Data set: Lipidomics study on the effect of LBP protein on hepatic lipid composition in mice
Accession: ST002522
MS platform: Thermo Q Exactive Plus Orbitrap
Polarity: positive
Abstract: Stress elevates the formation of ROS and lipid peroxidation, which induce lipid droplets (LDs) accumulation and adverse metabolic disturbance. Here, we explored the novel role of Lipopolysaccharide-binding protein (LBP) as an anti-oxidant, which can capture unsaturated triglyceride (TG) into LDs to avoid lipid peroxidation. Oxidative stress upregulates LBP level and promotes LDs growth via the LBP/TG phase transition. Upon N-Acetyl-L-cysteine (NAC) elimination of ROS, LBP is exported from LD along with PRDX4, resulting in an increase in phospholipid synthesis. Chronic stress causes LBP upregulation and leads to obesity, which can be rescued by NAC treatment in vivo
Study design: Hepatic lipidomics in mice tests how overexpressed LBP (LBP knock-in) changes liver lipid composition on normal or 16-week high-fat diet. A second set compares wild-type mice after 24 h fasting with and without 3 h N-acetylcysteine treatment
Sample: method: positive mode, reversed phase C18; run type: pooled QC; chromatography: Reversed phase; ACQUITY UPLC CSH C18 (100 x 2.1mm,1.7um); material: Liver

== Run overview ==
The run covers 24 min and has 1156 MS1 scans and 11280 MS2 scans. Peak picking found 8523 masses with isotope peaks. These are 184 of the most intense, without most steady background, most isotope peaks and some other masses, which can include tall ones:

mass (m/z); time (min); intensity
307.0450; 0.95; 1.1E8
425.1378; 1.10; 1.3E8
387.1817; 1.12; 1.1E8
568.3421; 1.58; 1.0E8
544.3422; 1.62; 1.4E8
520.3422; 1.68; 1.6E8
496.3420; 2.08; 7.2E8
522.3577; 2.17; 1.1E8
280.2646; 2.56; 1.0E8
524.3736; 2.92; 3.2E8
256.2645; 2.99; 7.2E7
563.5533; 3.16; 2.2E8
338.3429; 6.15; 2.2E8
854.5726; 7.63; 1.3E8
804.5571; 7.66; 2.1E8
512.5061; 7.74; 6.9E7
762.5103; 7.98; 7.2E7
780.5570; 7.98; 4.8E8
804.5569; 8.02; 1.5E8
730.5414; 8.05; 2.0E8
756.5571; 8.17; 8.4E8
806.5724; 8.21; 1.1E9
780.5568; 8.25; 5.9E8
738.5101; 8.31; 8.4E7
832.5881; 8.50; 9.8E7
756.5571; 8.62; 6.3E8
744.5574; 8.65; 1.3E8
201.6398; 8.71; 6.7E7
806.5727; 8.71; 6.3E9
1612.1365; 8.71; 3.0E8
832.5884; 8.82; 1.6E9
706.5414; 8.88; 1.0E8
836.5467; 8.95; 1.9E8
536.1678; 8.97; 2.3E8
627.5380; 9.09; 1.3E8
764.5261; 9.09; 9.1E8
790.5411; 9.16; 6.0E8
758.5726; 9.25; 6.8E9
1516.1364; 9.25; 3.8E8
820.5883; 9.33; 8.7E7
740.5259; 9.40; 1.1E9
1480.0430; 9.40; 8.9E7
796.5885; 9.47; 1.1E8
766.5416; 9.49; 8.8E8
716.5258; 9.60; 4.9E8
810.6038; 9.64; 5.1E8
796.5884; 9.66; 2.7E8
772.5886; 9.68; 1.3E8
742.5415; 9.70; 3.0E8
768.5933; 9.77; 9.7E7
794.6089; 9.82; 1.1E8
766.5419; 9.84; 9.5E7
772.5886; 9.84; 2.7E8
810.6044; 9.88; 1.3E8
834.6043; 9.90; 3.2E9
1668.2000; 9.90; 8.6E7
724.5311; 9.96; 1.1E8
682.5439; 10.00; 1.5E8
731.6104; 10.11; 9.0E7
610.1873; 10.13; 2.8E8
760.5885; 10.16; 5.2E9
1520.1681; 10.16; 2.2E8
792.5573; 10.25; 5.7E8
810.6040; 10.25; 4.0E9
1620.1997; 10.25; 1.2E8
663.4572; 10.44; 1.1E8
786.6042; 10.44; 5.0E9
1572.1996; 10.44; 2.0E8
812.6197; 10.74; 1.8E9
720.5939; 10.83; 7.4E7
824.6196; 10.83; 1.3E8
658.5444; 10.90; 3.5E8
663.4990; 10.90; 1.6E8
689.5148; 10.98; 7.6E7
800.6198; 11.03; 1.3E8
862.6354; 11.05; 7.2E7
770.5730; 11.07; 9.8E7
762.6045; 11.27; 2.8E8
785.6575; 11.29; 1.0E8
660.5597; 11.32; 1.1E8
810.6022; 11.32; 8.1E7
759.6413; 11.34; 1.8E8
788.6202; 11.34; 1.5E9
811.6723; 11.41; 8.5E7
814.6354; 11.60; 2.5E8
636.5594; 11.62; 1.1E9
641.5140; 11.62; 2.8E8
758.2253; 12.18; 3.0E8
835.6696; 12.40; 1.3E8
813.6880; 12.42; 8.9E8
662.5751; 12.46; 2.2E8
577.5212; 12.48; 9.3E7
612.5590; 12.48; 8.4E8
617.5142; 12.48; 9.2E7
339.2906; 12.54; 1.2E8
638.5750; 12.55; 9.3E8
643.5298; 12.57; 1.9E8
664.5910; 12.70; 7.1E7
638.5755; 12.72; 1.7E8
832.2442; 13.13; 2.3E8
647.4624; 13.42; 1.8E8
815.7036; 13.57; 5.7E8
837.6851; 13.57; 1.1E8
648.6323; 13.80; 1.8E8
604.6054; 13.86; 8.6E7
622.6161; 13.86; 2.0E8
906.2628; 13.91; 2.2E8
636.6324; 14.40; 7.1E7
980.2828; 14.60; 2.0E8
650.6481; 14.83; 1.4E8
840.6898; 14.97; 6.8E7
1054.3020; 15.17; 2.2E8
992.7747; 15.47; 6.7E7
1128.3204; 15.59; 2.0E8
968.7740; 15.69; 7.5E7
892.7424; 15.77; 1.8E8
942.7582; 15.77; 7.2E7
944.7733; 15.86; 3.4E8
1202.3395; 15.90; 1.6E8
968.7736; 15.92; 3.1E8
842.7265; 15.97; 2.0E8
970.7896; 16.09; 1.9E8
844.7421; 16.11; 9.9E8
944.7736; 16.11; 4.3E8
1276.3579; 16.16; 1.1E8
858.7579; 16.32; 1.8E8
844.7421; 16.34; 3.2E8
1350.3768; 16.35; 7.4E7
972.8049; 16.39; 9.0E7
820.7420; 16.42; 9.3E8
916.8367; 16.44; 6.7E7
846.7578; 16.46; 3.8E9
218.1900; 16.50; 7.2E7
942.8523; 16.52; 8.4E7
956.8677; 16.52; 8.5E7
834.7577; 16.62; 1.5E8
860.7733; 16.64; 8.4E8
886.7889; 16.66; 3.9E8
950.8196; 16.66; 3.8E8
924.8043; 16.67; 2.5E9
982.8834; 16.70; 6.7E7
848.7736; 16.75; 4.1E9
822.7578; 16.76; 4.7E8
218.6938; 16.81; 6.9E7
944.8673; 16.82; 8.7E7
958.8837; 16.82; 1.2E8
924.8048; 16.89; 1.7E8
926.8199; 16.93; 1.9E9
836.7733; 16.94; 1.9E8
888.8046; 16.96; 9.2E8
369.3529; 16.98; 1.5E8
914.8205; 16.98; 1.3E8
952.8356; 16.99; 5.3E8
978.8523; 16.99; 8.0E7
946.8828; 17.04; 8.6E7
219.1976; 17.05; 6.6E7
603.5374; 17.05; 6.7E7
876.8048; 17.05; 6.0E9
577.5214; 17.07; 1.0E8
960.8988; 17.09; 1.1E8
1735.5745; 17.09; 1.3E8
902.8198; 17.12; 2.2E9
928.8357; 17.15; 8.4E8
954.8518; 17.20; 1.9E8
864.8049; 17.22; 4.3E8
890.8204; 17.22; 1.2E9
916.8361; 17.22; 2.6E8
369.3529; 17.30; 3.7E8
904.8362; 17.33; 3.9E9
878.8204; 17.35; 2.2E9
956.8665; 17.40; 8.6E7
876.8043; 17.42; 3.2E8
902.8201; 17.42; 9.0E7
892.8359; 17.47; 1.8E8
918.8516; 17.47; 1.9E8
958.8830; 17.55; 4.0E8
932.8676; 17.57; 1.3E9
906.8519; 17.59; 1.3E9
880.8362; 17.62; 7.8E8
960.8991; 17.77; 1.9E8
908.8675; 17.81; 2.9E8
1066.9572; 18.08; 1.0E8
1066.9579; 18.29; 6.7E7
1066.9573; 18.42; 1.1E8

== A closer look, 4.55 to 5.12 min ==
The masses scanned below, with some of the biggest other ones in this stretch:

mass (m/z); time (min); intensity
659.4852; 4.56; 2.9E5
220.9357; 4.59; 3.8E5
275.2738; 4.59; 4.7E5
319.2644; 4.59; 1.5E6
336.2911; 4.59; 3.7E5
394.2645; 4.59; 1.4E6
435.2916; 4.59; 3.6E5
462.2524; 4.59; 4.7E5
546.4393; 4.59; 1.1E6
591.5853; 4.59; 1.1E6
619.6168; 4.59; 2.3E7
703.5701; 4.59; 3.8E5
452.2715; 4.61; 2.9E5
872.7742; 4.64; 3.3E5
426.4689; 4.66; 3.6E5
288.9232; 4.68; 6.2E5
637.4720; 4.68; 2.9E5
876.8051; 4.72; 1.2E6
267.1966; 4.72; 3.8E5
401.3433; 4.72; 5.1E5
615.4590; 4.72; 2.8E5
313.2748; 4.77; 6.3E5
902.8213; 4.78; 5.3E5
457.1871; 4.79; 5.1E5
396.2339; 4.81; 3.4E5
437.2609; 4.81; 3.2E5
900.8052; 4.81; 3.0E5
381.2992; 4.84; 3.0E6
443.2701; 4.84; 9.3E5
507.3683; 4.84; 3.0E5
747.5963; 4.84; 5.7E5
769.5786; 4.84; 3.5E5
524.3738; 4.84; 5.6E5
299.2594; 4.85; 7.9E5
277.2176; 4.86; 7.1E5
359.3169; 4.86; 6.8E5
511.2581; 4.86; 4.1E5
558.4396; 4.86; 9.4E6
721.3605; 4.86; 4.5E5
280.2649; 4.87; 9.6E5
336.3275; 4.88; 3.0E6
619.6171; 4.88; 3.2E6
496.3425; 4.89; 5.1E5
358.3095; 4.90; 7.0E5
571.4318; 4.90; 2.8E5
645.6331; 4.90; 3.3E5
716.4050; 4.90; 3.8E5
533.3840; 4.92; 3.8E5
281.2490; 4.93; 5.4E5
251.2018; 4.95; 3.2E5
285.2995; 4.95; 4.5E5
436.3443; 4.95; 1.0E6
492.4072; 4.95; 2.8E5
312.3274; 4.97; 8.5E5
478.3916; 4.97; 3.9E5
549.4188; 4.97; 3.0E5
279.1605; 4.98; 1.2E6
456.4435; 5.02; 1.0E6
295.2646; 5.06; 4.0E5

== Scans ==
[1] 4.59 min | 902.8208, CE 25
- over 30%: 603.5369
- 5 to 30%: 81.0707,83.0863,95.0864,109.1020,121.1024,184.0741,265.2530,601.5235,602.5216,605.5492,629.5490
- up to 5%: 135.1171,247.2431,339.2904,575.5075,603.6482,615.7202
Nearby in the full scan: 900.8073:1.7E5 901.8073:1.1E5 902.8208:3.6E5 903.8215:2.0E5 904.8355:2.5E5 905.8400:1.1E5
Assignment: [M+NH4]+ of TG 54:3, C57H104O6 (rule-based lipid annotation). Only the total of carbons and double bonds is known.
Peak assignments:
- 81.0707 C6H9+
- 83.0863 C6H11+
- 95.0864 C7H11+
- 109.1020 C8H13+
- 135.1171 C10H15+
- 601.5235 C39H69O4+
- 602.5216 C38H68NO4+
- 603.6482 C42H83O+

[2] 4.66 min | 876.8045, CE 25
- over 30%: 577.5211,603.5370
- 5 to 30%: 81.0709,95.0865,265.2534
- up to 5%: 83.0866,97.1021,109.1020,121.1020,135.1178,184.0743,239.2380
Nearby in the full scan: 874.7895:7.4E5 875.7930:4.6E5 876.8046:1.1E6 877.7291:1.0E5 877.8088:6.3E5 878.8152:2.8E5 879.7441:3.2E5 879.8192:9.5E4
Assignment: Level 3: TG 52:2 | C55H102O6 | [M+NH4]+. Sum composition; the individual chains are not resolved.
Peak assignments:
- 81.0709 C6H9+
- 83.0866 C6H11+
- 95.0865 C7H11+
- 97.1021 C7H13+
- 109.1020 C8H13+
- 239.2380 C16H31O+

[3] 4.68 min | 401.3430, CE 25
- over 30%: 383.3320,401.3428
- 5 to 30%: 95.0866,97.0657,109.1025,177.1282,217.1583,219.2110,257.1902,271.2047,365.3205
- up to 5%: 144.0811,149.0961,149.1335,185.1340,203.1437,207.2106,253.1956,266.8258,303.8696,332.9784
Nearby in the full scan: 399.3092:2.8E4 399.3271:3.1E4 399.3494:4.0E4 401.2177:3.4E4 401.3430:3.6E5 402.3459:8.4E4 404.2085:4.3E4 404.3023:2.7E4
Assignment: Tentative composition C27H45O2+. Another ion of the same compound would help confirm this.

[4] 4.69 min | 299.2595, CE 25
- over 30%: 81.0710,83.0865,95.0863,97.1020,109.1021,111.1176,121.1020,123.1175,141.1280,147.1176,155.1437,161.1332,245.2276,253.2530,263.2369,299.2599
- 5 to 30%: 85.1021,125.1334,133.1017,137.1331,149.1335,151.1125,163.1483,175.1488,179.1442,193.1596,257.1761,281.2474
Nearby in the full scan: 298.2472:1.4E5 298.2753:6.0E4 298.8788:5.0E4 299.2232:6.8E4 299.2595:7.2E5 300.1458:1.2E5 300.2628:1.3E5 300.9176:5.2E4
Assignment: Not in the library, but it fragments like FA 18:2 offset by +18.0106 = +H2O. Ion formula C18H35O3+. Reads as water added: a hydrated form, or a less dehydrated ion of the same compound. The formula is firmer than the structure.
Peak assignments:
- 81.0710 C6H9+
- 83.0865 C6H11+
- 85.1021 C6H13+
- 95.0863 C7H11+
- 97.1020 C7H13+
- 109.1021 C8H13+
- 111.1176 C8H15+
- 123.1175 C9H15+
- 125.1334 C9H17+
- 133.1017 C10H13+
- 137.1331 C10H17+
- 141.1280 C9H17O+
- 147.1176 C11H15+
- 149.1335 C11H17+
- 151.1125 C10H15O+
- 155.1437 C10H19O+
- 161.1332 C12H17+
- 245.2276 C18H29+ (3 H2O lost)
- 299.2599 C18H35O3+ (precursor)

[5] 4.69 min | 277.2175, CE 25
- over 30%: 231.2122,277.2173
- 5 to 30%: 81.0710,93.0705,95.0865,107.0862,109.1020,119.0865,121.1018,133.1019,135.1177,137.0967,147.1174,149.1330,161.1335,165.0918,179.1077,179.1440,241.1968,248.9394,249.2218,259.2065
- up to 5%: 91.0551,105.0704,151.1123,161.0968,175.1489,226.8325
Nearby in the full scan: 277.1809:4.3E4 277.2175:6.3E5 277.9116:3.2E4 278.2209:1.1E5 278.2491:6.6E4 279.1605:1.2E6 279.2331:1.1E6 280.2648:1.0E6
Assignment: Composition C18H29O2+; not identified further.
Peak assignments:
- 81.0710 C6H9+
- 91.0551 C7H7+
- 93.0705 C7H9+
- 95.0865 C7H11+
- 105.0704 C8H9+
- 107.0862 C8H11+
- 109.1020 C8H13+
- 119.0865 C9H11+
- 133.1019 C10H13+
- 135.1177 C10H15+
- 137.0967 C9H13O+
- 147.1174 C11H15+
- 149.1330 C11H17+
- 151.1123 C10H15O+
- 161.0968 C11H13O+
- 161.1335 C12H17+
- 165.0918 C10H13O2+
- 175.1489 C13H19+
- 179.1077 C11H15O2+ (C7H14 lost)
- 179.1440 C12H19O+ (C6H10O lost)
- 231.2122 C17H27+ (CH2O2 lost)
- 241.1968 C18H25+ (2 H2O lost)
- 277.2173 C18H29O2+ (precursor)

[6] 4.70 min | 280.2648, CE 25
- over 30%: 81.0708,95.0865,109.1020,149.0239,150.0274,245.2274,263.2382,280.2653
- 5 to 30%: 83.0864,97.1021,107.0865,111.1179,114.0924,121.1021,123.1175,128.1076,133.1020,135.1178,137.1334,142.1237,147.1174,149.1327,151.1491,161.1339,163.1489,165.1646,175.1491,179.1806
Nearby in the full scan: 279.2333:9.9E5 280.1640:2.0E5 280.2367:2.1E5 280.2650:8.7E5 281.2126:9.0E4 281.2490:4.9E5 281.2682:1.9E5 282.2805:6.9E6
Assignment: Composition C18H34NO+; not identified further.
Peak assignments:
- 81.0708 C6H9+
- 83.0864 C6H11+
- 95.0865 C7H11+
- 97.1021 C7H13+
- 107.0865 C8H11+
- 109.1020 C8H13+
- 111.1179 C8H15+
- 114.0924 C6H12NO+
- 123.1175 C9H15+
- 128.1076 C7H14NO+
- 133.1020 C10H13+
- 135.1178 C10H15+
- 137.1334 C10H17+
- 142.1237 C8H16NO+
- 147.1174 C11H15+
- 149.1327 C11H17+
- 151.1491 C11H19+
- 163.1489 C12H19+
- 165.1646 C12H21+
- 179.1806 C13H23+
- 245.2274 C18H29+ (H2O + NH3 lost)
- 263.2382 C18H31O+ (NH3 lost)
- 280.2653 C18H34NO+ (precursor)

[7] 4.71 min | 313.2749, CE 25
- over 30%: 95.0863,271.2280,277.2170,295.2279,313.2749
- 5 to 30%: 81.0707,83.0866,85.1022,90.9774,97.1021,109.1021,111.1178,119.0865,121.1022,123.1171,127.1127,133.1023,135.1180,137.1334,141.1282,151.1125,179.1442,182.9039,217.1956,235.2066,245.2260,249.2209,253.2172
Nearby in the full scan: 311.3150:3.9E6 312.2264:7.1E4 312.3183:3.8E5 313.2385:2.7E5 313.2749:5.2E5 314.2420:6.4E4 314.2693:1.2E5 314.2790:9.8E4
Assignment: Composition C19H37O3+; not identified further.
Peak assignments:
- 81.0707 C6H9+
- 83.0866 C6H11+
- 85.1022 C6H13+
- 95.0863 C7H11+
- 97.1021 C7H13+
- 109.1021 C8H13+
- 111.1178 C8H15+
- 119.0865 C9H11+
- 123.1171 C9H15+
- 127.1127 C8H15O+
- 133.1023 C10H13+
- 135.1180 C10H15+
- 137.1334 C10H17+
- 141.1282 C9H17O+
- 151.1125 C10H15O+
- 235.2066 C16H27O+
- 271.2280 C16H31O3+ (C3H6 lost)
- 313.2749 C19H37O3+ (precursor)

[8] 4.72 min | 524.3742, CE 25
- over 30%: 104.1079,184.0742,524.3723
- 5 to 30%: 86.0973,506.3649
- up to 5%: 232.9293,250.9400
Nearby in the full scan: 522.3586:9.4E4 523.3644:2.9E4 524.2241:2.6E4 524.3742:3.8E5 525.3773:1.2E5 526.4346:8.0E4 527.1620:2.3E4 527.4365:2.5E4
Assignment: [M+H]+ of LPC 18:0, C26H54NO7P (rule-based lipid annotation). Branching and the place of the chain on the backbone are not determined.
Peak assignments:
- 86.0973 C5H12N+
- 104.1079 C5H14NO+
- 184.0742 C5H15NO4P+
- 506.3649 C26H53NO6P+ (H2O lost)
- 524.3723 C26H55NO7P+ (precursor)

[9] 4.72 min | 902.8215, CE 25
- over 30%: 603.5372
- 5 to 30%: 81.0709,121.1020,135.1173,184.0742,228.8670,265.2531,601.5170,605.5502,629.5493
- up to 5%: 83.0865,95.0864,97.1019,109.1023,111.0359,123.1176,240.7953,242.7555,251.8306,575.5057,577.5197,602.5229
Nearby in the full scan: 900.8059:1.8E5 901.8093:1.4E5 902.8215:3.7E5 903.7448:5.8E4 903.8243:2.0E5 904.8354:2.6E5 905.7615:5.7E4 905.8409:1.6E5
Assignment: Lipid: TG 54:3 (C57H104O6, [M+NH4]+). Sum composition; the individual chains are not resolved.
Peak assignments:
- 81.0709 C6H9+
- 83.0865 C6H11+
- 95.0864 C7H11+
- 97.1019 C7H13+
- 109.1023 C8H13+
- 135.1173 C10H15+
- 603.5372 C39H71O4+

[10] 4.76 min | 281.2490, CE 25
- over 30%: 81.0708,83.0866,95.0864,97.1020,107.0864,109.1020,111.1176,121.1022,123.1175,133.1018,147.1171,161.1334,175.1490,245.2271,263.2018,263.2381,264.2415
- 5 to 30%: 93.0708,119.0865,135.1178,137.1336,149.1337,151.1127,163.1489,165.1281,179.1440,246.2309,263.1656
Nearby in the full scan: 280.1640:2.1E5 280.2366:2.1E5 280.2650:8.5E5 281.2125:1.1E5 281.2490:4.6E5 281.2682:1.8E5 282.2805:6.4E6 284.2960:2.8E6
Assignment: Composition C18H33O2+; not identified further. Likely class: Fatty Acyls.
Peak assignments:
- 81.0708 C6H9+
- 83.0866 C6H11+
- 93.0708 C7H9+
- 95.0864 C7H11+
- 97.1020 C7H13+
- 107.0864 C8H11+
- 109.1020 C8H13+
- 111.1176 C8H15+
- 119.0865 C9H11+
- 123.1175 C9H15+
- 133.1018 C10H13+
- 135.1178 C10H15+
- 137.1336 C10H17+
- 147.1171 C11H15+
- 149.1337 C11H17+
- 151.1127 C10H15O+
- 163.1489 C12H19+
- 165.1281 C11H17O+
- 179.1440 C12H19O+
- 263.2381 C18H31O+ (H2O lost)

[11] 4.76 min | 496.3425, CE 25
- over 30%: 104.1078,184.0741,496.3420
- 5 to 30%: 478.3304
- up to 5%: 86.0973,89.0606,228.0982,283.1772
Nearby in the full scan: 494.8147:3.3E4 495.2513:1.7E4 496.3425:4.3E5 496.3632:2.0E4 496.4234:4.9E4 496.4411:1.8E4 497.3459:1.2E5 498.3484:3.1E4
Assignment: [M+H]+ of LPC 16:0, C24H50NO7P (rule-based lipid annotation).
Peak assignments:
- 86.0973 C5H12N+
- 104.1078 C5H14NO+
- 184.0741 C5H15NO4P+
- 496.3420 C24H51NO7P+ (precursor)

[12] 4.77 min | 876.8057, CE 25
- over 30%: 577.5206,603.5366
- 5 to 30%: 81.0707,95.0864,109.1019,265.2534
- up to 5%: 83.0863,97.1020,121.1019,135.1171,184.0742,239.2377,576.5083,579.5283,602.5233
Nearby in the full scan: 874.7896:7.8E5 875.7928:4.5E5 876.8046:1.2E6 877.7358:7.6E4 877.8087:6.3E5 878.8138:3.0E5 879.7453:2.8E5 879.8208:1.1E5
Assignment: [M+NH4]+ of TG 52:2, C55H102O6 (rule-based lipid annotation).
Peak assignments:
- 81.0707 C6H9+
- 83.0863 C6H11+
- 95.0864 C7H11+
- 97.1020 C7H13+
- 109.1019 C8H13+
- 135.1171 C10H15+

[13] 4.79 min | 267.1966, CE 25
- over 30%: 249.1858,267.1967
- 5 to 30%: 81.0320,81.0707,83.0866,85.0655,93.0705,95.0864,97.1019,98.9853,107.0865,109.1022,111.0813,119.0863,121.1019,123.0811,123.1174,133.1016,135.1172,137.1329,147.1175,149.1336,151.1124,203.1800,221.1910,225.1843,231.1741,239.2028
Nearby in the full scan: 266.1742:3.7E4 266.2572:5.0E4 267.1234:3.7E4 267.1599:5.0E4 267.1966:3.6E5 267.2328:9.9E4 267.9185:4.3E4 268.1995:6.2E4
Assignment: Composition C16H27O3+; not identified further.
Peak assignments:
- 81.0707 C6H9+
- 83.0866 C6H11+
- 85.0655 C5H9O+
- 93.0705 C7H9+
- 95.0864 C7H11+
- 97.1019 C7H13+
- 107.0865 C8H11+
- 109.1022 C8H13+
- 111.0813 C7H11O+
- 119.0863 C9H11+
- 123.0811 C8H11O+
- 123.1174 C9H15+
- 133.1016 C10H13+
- 135.1172 C10H15+
- 137.1329 C10H17+
- 147.1175 C11H15+
- 149.1336 C11H17+
- 151.1124 C10H15O+
- 221.1910 C15H25O+ (CH2O2 lost)
- 239.2028 C15H27O2+ (CO lost)
- 267.1967 C16H27O3+ (precursor)

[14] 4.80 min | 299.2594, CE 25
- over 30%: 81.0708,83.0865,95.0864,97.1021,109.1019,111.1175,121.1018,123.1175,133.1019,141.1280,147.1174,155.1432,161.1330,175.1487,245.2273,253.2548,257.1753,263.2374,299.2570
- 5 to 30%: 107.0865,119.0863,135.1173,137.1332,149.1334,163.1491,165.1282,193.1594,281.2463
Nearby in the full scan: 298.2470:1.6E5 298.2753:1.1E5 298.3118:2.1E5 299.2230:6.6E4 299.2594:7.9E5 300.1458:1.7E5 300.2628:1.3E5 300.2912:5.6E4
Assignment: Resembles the [M+H]+ spectrum of FA 18:2 (m/z 281.2475); the precursor differs by +H2O. That gives C18H35O3+. Suggests water added: a hydrated form, or a less dehydrated ion of the same compound. The scaffold is a hypothesis.
Peak assignments:
- 81.0708 C6H9+
- 83.0865 C6H11+
- 95.0864 C7H11+
- 97.1021 C7H13+
- 107.0865 C8H11+
- 109.1019 C8H13+
- 111.1175 C8H15+
- 119.0863 C9H11+
- 123.1175 C9H15+
- 133.1019 C10H13+
- 135.1173 C10H15+
- 137.1332 C10H17+
- 141.1280 C9H17O+
- 147.1174 C11H15+
- 149.1334 C11H17+
- 161.1330 C12H17+
- 163.1491 C12H19+
- 299.2570 C18H35O3+ (precursor)

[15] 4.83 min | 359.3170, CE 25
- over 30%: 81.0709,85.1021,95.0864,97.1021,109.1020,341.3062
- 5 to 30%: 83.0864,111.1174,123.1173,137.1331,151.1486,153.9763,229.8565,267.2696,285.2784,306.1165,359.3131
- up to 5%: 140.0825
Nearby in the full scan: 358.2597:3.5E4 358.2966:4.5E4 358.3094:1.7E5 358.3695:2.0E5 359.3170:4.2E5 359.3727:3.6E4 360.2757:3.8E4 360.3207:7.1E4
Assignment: Likely the lipid MG 18:0 (C21H42O4, [M+H]+).
Peak assignments:
- 81.0709 C6H9+
- 83.0864 C6H11+
- 85.1021 C6H13+
- 95.0864 C7H11+
- 97.1021 C7H13+
- 109.1020 C8H13+
- 111.1174 C8H15+
- 123.1173 C9H15+
- 137.1331 C10H17+
- 151.1486 C11H19+
- 267.2696 C18H35O+ (C3H8O3 lost)

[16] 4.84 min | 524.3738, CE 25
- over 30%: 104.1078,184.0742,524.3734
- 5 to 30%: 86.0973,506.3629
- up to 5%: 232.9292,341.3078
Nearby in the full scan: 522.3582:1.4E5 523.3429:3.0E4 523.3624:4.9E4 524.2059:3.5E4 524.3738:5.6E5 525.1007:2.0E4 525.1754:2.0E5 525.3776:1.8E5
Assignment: [M+H]+ of LPC 18:0, C26H54NO7P (rule-based lipid annotation). The spectrum gives chain length, not branching or attachment site.
Peak assignments:
- 86.0973 C5H12N+
- 104.1078 C5H14NO+
- 184.0742 C5H15NO4P+
- 506.3629 C26H53NO6P+ (H2O lost)
- 524.3734 C26H55NO7P+ (precursor)

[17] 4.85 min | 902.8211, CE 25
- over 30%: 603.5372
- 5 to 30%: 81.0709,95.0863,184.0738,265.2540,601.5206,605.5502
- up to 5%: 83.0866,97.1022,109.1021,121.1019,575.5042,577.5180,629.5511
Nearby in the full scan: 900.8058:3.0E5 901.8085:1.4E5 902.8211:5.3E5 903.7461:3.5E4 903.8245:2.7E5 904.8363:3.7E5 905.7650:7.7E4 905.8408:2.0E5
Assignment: Lipid: TG 54:3 (C57H104O6, [M+NH4]+).
Peak assignments:
- 81.0709 C6H9+
- 83.0866 C6H11+
- 95.0863 C7H11+
- 109.1021 C8H13+
- 265.2540 C18H33O+
- 603.5372 C39H71O4+

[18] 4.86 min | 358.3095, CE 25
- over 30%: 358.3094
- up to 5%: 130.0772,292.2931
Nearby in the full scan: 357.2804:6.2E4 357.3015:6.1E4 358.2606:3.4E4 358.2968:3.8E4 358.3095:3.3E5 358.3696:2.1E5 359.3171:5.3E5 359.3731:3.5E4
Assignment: Composition C22H41NNaO+; not identified further. Another ion of the same compound would help confirm this.

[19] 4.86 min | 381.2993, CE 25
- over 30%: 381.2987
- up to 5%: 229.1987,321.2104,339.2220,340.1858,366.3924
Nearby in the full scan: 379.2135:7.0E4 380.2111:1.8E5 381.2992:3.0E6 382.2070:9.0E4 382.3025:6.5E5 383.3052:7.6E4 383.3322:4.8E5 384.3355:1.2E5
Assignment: Appears at about the same time as scan 15, and together they fit one molecule, C21H42O4, as [M+H]+ there and [M+Na]+ here. The ion is then C21H42NaO4+.

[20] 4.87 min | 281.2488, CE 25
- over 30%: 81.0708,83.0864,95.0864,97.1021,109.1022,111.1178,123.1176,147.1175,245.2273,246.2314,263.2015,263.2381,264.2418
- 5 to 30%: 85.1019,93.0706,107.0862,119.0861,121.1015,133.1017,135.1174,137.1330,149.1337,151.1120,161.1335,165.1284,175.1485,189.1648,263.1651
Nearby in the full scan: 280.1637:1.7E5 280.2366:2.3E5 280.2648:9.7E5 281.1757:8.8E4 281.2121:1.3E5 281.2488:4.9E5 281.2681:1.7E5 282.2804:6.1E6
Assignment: Composition C18H33O2+; not identified further. Likely class: Fatty Acyls.
Peak assignments:
- 81.0708 C6H9+
- 83.0864 C6H11+
- 85.1019 C6H13+
- 93.0706 C7H9+
- 95.0864 C7H11+
- 97.1021 C7H13+
- 107.0862 C8H11+
- 109.1022 C8H13+
- 111.1178 C8H15+
- 119.0861 C9H11+
- 123.1176 C9H15+
- 133.1017 C10H13+
- 135.1174 C10H15+
- 137.1330 C10H17+
- 147.1175 C11H15+
- 149.1337 C11H17+
- 151.1120 C10H15O+
- 165.1284 C11H17O+
- 263.2381 C18H31O+ (H2O lost)

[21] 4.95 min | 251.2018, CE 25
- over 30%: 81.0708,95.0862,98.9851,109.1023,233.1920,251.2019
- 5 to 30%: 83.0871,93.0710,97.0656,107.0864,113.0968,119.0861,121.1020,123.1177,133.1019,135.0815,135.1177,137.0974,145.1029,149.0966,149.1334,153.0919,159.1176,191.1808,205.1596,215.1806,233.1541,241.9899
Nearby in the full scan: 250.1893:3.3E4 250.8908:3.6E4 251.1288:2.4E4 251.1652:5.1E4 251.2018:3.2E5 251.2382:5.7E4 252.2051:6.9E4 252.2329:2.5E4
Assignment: Composition C16H27O2+; not identified further.
Peak assignments:
- 81.0708 C6H9+
- 83.0871 C6H11+
- 93.0710 C7H9+
- 95.0862 C7H11+
- 97.0656 C6H9O+
- 107.0864 C8H11+
- 109.1023 C8H13+
- 113.0968 C7H13O+
- 119.0861 C9H11+
- 123.1177 C9H15+
- 133.1019 C10H13+
- 135.0815 C9H11O+
- 135.1177 C10H15+
- 137.0974 C9H13O+
- 149.0966 C10H13O+
- 149.1334 C11H17+
- 153.0919 C9H13O2+ (C7H14 lost)
- 191.1808 C14H23+ (C2H4O2 lost)
- 205.1596 C14H21O+ (C2H6O lost)
- 215.1806 C16H23+ (2 H2O lost)
- 233.1920 C16H25O+ (H2O lost)
- 251.2019 C16H27O2+ (precursor)

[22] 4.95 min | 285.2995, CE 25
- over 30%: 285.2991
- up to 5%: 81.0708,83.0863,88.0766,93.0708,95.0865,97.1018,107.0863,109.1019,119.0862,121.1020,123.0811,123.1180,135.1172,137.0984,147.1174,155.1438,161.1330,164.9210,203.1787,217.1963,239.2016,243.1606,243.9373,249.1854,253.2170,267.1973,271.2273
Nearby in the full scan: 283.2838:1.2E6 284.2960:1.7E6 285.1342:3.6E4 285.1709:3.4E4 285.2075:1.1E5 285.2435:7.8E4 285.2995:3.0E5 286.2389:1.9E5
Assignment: Tentative composition C18H38NO+. The selected precursor is its M+1 isotope peak.

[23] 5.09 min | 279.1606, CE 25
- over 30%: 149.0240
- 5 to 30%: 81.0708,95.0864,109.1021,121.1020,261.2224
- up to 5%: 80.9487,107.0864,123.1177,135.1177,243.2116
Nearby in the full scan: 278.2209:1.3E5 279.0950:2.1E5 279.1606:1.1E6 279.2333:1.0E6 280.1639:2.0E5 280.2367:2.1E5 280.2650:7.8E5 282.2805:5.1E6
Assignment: Ion C16H23O4+, likely [M+H]+ of C16H22O4; structure open. Likely class: Benzene and substituted derivatives. The spectrum may be mixed.
Peak assignments:
- 81.0708 C6H9+
- 95.0864 C7H11+
- 109.1021 C8H13+
- 123.1177 C9H15+
- 149.0240 C8H5O3+

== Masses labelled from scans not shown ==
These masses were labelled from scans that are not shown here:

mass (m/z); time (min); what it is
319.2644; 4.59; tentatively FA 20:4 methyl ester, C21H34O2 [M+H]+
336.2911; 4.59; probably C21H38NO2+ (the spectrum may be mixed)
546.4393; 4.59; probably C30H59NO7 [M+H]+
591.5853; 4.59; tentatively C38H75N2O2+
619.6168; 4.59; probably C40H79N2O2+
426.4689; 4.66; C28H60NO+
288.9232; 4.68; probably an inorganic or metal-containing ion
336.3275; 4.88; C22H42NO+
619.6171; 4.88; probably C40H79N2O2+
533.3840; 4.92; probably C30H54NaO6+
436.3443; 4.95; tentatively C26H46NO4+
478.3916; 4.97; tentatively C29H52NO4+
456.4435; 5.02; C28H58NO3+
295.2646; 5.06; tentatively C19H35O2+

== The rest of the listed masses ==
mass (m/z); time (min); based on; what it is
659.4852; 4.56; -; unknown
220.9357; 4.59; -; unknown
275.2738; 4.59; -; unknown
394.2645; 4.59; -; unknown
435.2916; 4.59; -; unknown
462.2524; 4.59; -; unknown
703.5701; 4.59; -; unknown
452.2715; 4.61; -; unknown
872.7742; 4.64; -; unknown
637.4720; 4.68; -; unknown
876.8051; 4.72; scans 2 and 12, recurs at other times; TG 52:2, C55H102O6 [M+NH4]+ (perhaps background, or a peak's tail)
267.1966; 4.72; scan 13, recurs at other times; C16H27O3+ (perhaps background, or a peak's tail)
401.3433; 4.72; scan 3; tentatively C27H45O2+
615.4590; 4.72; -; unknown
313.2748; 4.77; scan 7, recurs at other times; C19H37O3+ (perhaps background, or a peak's tail)
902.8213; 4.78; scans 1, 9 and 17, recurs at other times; TG 54:3, C57H104O6 [M+NH4]+ (perhaps background, or a peak's tail)
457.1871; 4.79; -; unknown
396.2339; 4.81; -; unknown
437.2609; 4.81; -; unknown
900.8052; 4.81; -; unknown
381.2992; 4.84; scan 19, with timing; probably [M+Na]+ of the molecule that gives 359.3169 (likely MG 18:0)
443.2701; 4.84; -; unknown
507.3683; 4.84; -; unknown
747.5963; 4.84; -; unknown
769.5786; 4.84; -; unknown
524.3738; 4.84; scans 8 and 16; LPC 18:0, C26H54NO7P [M+H]+
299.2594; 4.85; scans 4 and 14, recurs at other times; C18H35O3+ (perhaps background, or a peak's tail)
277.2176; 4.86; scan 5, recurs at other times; C18H29O2+ (perhaps background, or a peak's tail)
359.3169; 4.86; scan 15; likely MG 18:0, C21H42O4 [M+H]+
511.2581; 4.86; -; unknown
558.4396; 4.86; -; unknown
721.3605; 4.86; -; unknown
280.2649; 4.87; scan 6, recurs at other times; C18H34NO+ (perhaps background, or a peak's tail)
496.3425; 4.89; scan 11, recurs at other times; LPC 16:0, C24H50NO7P [M+H]+ (perhaps background, or a peak's tail)
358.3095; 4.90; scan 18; probably C22H41NNaO+
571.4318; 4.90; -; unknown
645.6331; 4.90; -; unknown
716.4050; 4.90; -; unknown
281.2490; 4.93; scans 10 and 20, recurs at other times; C18H33O2+ (perhaps background, or a peak's tail)
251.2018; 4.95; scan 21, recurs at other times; C16H27O2+ (perhaps background, or a peak's tail)
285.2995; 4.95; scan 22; perhaps an isotope peak of C18H38NO+
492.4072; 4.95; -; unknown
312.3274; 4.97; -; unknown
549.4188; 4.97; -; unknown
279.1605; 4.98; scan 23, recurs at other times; probably C16H22O4 [M+H]+ (the spectrum may be mixed) (perhaps background, or a peak's tail)

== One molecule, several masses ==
- At 4.86 min, 2 masses probably come from one molecule, likely MG 18:0 (C21H42O4): 359.3169 [M+H]+ and 381.2992 [M+Na]+.